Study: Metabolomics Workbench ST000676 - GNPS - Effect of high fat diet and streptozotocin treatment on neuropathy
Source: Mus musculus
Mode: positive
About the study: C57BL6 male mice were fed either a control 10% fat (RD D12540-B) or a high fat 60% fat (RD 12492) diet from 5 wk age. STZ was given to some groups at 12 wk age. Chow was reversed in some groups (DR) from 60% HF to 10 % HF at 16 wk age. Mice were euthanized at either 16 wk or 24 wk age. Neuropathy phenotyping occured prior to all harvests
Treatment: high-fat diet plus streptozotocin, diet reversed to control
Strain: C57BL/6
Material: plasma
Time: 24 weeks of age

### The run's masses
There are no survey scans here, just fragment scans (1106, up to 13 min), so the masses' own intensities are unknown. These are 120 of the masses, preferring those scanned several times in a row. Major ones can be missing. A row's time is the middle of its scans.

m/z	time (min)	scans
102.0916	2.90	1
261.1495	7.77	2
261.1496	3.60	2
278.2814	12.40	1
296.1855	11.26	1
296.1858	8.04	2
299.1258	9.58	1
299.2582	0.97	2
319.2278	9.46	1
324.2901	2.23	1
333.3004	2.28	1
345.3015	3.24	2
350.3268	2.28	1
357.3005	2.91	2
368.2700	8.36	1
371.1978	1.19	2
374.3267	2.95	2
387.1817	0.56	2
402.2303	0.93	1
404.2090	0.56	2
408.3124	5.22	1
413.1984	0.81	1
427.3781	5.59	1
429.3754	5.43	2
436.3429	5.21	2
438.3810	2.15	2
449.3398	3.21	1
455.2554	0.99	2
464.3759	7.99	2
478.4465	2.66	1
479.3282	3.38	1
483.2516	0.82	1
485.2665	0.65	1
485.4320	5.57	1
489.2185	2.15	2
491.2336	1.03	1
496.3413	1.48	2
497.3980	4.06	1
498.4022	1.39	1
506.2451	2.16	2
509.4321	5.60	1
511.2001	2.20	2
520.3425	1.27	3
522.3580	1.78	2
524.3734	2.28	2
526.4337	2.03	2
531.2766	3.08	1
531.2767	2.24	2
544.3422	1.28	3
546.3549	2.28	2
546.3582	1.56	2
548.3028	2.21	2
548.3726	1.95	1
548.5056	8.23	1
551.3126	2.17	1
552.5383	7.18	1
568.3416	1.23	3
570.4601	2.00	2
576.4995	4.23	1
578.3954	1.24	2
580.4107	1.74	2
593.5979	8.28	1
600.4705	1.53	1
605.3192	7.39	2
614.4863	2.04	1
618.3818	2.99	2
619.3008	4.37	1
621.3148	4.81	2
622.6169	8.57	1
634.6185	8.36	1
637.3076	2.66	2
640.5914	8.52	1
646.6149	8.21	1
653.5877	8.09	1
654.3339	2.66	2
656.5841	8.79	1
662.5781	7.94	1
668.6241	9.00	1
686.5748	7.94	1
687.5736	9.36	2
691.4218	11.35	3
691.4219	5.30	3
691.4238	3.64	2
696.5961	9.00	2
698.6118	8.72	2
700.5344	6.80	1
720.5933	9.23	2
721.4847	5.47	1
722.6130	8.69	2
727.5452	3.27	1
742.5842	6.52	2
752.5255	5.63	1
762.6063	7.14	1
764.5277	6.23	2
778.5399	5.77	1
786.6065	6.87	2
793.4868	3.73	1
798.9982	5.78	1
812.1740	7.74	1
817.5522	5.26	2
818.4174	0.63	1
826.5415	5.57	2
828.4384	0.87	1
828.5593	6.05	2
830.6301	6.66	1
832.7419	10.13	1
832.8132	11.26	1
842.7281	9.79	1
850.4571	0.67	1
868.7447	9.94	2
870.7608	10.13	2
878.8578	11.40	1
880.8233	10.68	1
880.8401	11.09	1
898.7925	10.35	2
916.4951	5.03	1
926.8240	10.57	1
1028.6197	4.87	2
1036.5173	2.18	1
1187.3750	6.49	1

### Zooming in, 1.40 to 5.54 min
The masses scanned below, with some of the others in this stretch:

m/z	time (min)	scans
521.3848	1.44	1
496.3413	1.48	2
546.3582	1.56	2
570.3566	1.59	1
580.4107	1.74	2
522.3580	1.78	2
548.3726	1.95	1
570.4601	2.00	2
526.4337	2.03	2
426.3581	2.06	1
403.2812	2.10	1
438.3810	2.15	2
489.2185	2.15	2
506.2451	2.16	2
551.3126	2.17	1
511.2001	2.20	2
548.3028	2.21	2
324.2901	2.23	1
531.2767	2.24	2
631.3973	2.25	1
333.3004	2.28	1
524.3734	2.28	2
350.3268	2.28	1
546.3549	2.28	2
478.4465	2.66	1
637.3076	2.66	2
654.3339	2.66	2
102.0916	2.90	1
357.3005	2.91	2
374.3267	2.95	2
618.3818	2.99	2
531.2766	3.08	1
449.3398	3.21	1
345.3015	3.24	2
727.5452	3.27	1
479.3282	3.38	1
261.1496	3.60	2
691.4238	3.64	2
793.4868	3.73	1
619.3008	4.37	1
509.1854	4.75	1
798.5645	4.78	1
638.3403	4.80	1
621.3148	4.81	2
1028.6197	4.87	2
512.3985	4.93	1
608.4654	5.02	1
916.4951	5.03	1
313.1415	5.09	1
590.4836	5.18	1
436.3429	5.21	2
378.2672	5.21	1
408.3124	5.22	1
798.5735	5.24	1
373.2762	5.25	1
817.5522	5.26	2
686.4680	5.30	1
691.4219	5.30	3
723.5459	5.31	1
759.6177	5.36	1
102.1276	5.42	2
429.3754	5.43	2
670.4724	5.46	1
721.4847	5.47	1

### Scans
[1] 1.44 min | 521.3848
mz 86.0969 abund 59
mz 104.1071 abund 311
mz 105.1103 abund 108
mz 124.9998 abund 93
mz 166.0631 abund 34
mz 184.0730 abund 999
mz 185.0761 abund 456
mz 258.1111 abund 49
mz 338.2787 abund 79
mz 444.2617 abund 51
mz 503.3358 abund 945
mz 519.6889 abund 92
By mass alone: 104.1071 C5H14NO+, 86.0969 C5H12N+.

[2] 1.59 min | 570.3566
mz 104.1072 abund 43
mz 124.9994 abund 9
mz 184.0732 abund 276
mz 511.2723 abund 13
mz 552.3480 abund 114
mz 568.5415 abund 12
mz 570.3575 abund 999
Assigned ions: 552.3480 C30H51NO6P+, 184.0732 C5H15NO4P+, 104.1072 C5H14NO+. Fragments are those of a lysophosphatidylcholine. Mass fits LPC 22:5, C30H52NO7P, as [M+H]+.

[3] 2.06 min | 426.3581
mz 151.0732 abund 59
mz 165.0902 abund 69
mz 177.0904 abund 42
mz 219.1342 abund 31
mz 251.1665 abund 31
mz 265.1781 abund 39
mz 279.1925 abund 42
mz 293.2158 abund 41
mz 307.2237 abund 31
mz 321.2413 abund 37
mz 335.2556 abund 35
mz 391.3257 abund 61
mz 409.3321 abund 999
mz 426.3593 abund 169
Candidate ion formulas, none certain: C25H48NO4+, score 0.72.

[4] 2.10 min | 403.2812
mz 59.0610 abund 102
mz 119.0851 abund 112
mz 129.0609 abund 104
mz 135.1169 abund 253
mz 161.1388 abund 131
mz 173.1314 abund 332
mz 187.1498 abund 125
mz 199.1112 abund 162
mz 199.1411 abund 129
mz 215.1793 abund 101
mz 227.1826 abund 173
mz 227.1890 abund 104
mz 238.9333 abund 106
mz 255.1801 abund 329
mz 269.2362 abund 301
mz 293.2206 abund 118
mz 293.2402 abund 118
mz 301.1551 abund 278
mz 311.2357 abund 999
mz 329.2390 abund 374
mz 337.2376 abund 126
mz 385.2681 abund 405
Precursor loses H2O to 385.2681. By mass alone: 161.1388 C6H17N4O+, 135.1169 C10H15+, 119.0851 C9H11+, 59.0610 C2H7N2+.

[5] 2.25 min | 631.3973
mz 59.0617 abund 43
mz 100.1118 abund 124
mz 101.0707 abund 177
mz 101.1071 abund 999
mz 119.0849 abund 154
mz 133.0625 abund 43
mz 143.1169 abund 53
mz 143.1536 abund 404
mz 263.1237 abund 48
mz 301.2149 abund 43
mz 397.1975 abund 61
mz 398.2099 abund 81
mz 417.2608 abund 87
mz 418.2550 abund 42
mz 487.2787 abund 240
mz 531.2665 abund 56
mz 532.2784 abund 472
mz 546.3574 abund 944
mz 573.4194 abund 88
By mass alone: 143.1536 C8H19N2+, 101.1071 C5H13N2+, 101.0707 C4H9N2O+, 100.1118 C6H14N+.

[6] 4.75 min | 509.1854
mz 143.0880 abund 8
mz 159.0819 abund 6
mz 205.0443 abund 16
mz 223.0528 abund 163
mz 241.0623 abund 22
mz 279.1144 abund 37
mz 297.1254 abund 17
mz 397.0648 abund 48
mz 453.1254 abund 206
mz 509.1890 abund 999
Likely metal adduct ion.

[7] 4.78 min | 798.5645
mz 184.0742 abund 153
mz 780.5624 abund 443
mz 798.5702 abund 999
Best ion formula, uncertain: C44H81NO9P+. A better scan would help confirm this.

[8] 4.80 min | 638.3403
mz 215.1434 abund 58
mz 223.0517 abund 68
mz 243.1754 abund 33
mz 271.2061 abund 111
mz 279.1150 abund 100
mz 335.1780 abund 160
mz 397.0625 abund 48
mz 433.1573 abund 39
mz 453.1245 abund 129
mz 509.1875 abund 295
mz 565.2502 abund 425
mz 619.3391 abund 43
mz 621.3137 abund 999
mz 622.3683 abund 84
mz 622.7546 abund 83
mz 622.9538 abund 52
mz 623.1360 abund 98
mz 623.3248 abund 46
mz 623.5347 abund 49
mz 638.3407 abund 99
Fragments: 621.3137 C33H51O7P2+, 565.2502 C29H43O7P2+. Best ion formula, uncertain: C33H54NO7P2+.
Chance of each structure for C33H50O7P2 [M+NH4]+:
- CC(C)(C)c1ccc(OP2OCC3(CO2)COP(=O)(Oc2ccc(C(C)(C)C)cc2C(C)(C)C)OC3)c(C(C)(C)C)c1: 0.39
- none of these: 0.61

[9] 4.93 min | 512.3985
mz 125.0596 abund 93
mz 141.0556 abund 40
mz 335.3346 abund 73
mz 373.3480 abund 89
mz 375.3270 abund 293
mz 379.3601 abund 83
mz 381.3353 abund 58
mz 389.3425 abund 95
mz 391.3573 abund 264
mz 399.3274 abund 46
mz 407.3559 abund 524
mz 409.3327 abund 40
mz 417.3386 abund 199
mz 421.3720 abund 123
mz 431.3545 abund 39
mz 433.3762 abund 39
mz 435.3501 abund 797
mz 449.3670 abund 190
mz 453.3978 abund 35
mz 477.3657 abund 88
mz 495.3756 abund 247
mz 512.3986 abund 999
Fragments: 435.3501 C27H47O4+, 417.3386 C27H45O3+, 391.3573 C26H47O2+, 375.3270 C25H43O2+. The ion is C29H54NO6+.

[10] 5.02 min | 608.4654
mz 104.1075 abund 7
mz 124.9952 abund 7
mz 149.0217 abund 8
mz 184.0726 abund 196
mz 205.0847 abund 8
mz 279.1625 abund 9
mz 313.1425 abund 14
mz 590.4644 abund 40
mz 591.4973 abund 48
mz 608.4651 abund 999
Peaks explained: 205.0847 C12H13O3+, 184.0726 C5H15NO4P+, 149.0217 C8H5O3+. Fragments are those of a lysophosphatidylcholine. Mass fits LPC 24:0, C32H66NO7P, as [M+H]+. Branching and the place of the chain on the backbone are not determined.

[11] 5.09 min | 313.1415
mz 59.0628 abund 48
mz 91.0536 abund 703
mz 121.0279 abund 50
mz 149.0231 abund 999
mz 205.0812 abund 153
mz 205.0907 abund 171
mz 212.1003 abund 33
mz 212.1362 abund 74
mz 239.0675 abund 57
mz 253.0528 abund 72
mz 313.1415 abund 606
Candidate ion formulas, none certain: C14H21N2O6+, score 0.33.

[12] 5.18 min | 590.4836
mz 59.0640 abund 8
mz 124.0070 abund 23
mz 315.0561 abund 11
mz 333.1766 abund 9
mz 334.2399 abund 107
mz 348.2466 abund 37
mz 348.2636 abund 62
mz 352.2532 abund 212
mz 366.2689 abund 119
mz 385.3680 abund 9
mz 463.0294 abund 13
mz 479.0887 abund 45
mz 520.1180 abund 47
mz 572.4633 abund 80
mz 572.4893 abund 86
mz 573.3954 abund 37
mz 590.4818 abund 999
Assigned product ions: 366.2689 C18H40NO4S+, 352.2532 C17H38NO4S+. Likely formula C33H67NO5S ([M+H]+, ion C33H68NO5S+). Class: Fatty Acyls.

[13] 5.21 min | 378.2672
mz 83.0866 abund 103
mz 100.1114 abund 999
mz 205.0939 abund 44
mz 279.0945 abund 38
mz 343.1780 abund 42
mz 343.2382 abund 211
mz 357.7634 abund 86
Candidate ion formulas, none certain: C22H36NO4+, score 0.53. If C22H36NO4+: peaks explained: 100.1114 C6H14N+, 83.0866 C6H11+.

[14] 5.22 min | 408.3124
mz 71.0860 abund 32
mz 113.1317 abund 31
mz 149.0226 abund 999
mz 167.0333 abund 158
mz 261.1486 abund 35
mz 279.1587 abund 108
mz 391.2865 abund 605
Fragments: 391.2865 C24H39O4+, 279.1587 C16H23O4+, 167.0333 C8H7O4+, 149.0226 C8H5O3+. Likely formula C24H38O4 ([M+NH4]+, ion C24H42NO4+). Class: Benzene and substituted derivatives.

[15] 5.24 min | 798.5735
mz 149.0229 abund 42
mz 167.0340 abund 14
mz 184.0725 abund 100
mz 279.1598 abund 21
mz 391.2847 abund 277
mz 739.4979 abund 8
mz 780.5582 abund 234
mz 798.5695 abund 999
Precursor loses H2O to 780.5582. Best ion formula, uncertain: C44H81NO9P+. A better scan would help confirm this.

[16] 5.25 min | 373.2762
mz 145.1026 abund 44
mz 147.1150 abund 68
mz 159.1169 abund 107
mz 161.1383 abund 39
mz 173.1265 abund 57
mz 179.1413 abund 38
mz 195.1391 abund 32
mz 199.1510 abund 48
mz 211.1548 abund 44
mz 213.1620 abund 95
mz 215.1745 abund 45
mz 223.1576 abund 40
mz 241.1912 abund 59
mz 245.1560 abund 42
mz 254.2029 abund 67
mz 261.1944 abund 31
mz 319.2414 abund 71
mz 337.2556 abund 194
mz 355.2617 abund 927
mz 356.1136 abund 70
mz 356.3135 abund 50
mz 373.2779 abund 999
Precursor loses H2O to 355.2617. By mass alone: 159.1169 C12H15+. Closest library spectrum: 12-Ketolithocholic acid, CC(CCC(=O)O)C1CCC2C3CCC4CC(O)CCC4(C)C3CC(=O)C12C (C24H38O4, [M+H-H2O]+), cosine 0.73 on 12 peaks; too weak to name it.

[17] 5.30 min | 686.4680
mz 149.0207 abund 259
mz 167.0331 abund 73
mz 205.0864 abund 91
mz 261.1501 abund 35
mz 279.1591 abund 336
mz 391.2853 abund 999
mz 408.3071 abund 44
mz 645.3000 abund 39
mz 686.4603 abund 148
Best ion formula, uncertain: C40H64NO8+. Another ion of the same compound would help confirm this.

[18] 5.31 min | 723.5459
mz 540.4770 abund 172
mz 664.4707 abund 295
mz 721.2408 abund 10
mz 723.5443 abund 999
Likely formula C39H77N2O6P ([M+Na]+, ion C39H77N2NaO6P+). Class: Sphingolipids.

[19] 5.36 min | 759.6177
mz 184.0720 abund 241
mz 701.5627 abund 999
Best ion formula, uncertain: C44H85N2NaO4P+. A better scan would help confirm this.

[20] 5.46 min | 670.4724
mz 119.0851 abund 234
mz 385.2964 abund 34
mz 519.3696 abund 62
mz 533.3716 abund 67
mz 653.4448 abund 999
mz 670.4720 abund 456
Precursor loses NH3 to 653.4448. Peaks explained: 653.4448 C40H61O7+, 519.3696 C31H51O6+, 119.0851 C9H11+. Likely formula C40H60O7 ([M+NH4]+, ion C40H64NO7+).

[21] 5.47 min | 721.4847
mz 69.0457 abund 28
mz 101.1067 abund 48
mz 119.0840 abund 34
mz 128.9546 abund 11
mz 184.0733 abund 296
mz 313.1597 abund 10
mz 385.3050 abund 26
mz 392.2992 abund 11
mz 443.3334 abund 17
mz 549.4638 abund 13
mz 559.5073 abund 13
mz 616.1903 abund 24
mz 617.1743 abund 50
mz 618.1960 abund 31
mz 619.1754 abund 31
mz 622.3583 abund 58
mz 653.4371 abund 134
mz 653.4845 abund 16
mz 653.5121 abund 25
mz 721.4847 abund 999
By mass alone: 101.1067 C5H13N2+, 69.0457 C3H5N2+.

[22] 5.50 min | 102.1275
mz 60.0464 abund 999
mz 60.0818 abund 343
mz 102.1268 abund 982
Likely formula C6H15N ([M+H]+, ion C6H16N+).

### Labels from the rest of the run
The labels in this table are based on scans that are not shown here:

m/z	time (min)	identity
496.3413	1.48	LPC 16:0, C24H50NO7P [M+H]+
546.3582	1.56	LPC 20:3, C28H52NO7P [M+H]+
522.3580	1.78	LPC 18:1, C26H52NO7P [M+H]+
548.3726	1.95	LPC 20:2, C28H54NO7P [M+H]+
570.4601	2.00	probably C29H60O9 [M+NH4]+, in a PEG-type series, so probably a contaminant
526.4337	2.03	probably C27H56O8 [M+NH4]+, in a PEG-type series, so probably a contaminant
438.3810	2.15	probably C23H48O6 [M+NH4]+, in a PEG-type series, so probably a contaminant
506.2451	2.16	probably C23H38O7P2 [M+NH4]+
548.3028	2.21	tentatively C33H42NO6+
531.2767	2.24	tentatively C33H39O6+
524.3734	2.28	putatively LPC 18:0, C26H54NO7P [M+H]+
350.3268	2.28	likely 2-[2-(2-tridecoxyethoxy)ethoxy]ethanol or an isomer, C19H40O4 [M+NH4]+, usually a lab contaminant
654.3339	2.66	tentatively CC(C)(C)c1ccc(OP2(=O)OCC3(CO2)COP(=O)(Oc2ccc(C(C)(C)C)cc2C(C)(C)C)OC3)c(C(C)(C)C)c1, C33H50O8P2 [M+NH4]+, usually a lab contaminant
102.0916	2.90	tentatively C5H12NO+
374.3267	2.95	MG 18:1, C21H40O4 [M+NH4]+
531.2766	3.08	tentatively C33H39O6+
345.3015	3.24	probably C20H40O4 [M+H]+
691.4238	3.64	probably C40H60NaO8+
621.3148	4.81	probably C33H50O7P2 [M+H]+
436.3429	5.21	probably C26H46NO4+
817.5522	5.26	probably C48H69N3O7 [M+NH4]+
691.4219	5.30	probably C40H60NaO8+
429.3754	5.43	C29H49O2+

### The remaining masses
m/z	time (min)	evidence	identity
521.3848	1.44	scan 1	unlabelled
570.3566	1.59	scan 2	LPC 22:5, C30H52NO7P [M+H]+
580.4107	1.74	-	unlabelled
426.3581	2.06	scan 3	unlabelled
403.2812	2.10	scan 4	unlabelled
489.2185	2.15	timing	probably [M+H]+ of the molecule that gives 506.2451 (C23H38O7P2)
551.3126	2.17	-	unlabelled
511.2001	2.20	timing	probably [M+Na]+ of the molecule that gives 506.2451 (C23H38O7P2)
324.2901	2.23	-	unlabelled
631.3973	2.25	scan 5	unlabelled
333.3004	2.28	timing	probably [M+H]+ of the molecule that gives 350.3268 (likely 2-[2-(2-tridecoxyethoxy)ethoxy]ethanol or an isomer), usually a lab contaminant
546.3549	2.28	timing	probably [M+Na]+ of the molecule that gives 524.3734 (putatively LPC 18:0)
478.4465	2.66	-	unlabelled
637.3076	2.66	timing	probably [M+H]+ of the molecule that gives 654.3339 (C33H50O8P2), usually a lab contaminant
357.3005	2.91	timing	probably [M+H]+ of the molecule that gives 374.3267 (MG 18:1)
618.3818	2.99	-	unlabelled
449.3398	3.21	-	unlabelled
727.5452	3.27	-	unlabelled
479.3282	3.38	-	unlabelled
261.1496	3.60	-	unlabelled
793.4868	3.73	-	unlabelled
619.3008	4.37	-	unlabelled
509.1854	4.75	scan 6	probably a metal adduct ion
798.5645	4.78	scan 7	tentatively C44H81NO9P+
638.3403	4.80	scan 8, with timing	probably [M+NH4]+ of the molecule that gives 621.3148 (C33H50O7P2)
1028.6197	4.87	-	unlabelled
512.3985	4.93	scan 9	C29H54NO6+
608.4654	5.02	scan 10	LPC 24:0, C32H66NO7P [M+H]+
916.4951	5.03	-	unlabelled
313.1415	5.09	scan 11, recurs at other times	unlabelled (perhaps background, or a peak's tail)
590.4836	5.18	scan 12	probably C33H67NO5S [M+H]+
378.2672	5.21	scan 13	unlabelled
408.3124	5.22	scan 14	probably C24H38O4 [M+NH4]+
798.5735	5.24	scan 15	tentatively C44H81NO9P+
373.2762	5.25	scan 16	unlabelled
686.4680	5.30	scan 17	tentatively C40H64NO8+
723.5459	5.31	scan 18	probably C39H77N2O6P [M+Na]+
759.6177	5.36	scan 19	tentatively C44H85N2NaO4P+
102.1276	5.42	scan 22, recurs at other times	probably C6H15N [M+H]+ (perhaps background, or a peak's tail)
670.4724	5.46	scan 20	probably C40H60O7 [M+NH4]+
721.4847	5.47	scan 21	unlabelled

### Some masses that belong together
- At 2.16 min, 3 masses probably come from one molecule, C23H38O7P2: 506.2451 [M+NH4]+, 489.2185 [M+H]+ and 511.2001 [M+Na]+.
- At 2.28 min, 2 masses probably come from one molecule, putatively LPC 18:0 (C26H54NO7P): 524.3734 [M+H]+ and 546.3549 [M+Na]+.
- At 2.28 min, 2 masses probably come from one molecule, likely 2-[2-(2-tridecoxyethoxy)ethoxy]ethanol or an isomer (C19H40O4), usually a lab contaminant: 350.3268 [M+NH4]+ and 333.3004 [M+H]+.
- At 2.66 min, 2 masses probably come from one molecule, tentatively CC(C)(C)c1ccc(OP2(=O)OCC3(CO2)COP(=O)(Oc2ccc(C(C)(C)C)cc2C(C)(C)C)OC3)c(C(C)(C)C)c1 (C33H50O8P2), usually a lab contaminant: 654.3339 [M+NH4]+ and 637.3076 [M+H]+.
- At 2.95 min, 2 masses probably come from one molecule, MG 18:1 (C21H40O4): 374.3267 [M+NH4]+ and 357.3005 [M+H]+.
- At 4.81 min, 2 masses probably come from one molecule, C33H50O7P2: 621.3148 [M+H]+ and 638.3403 [M+NH4]+.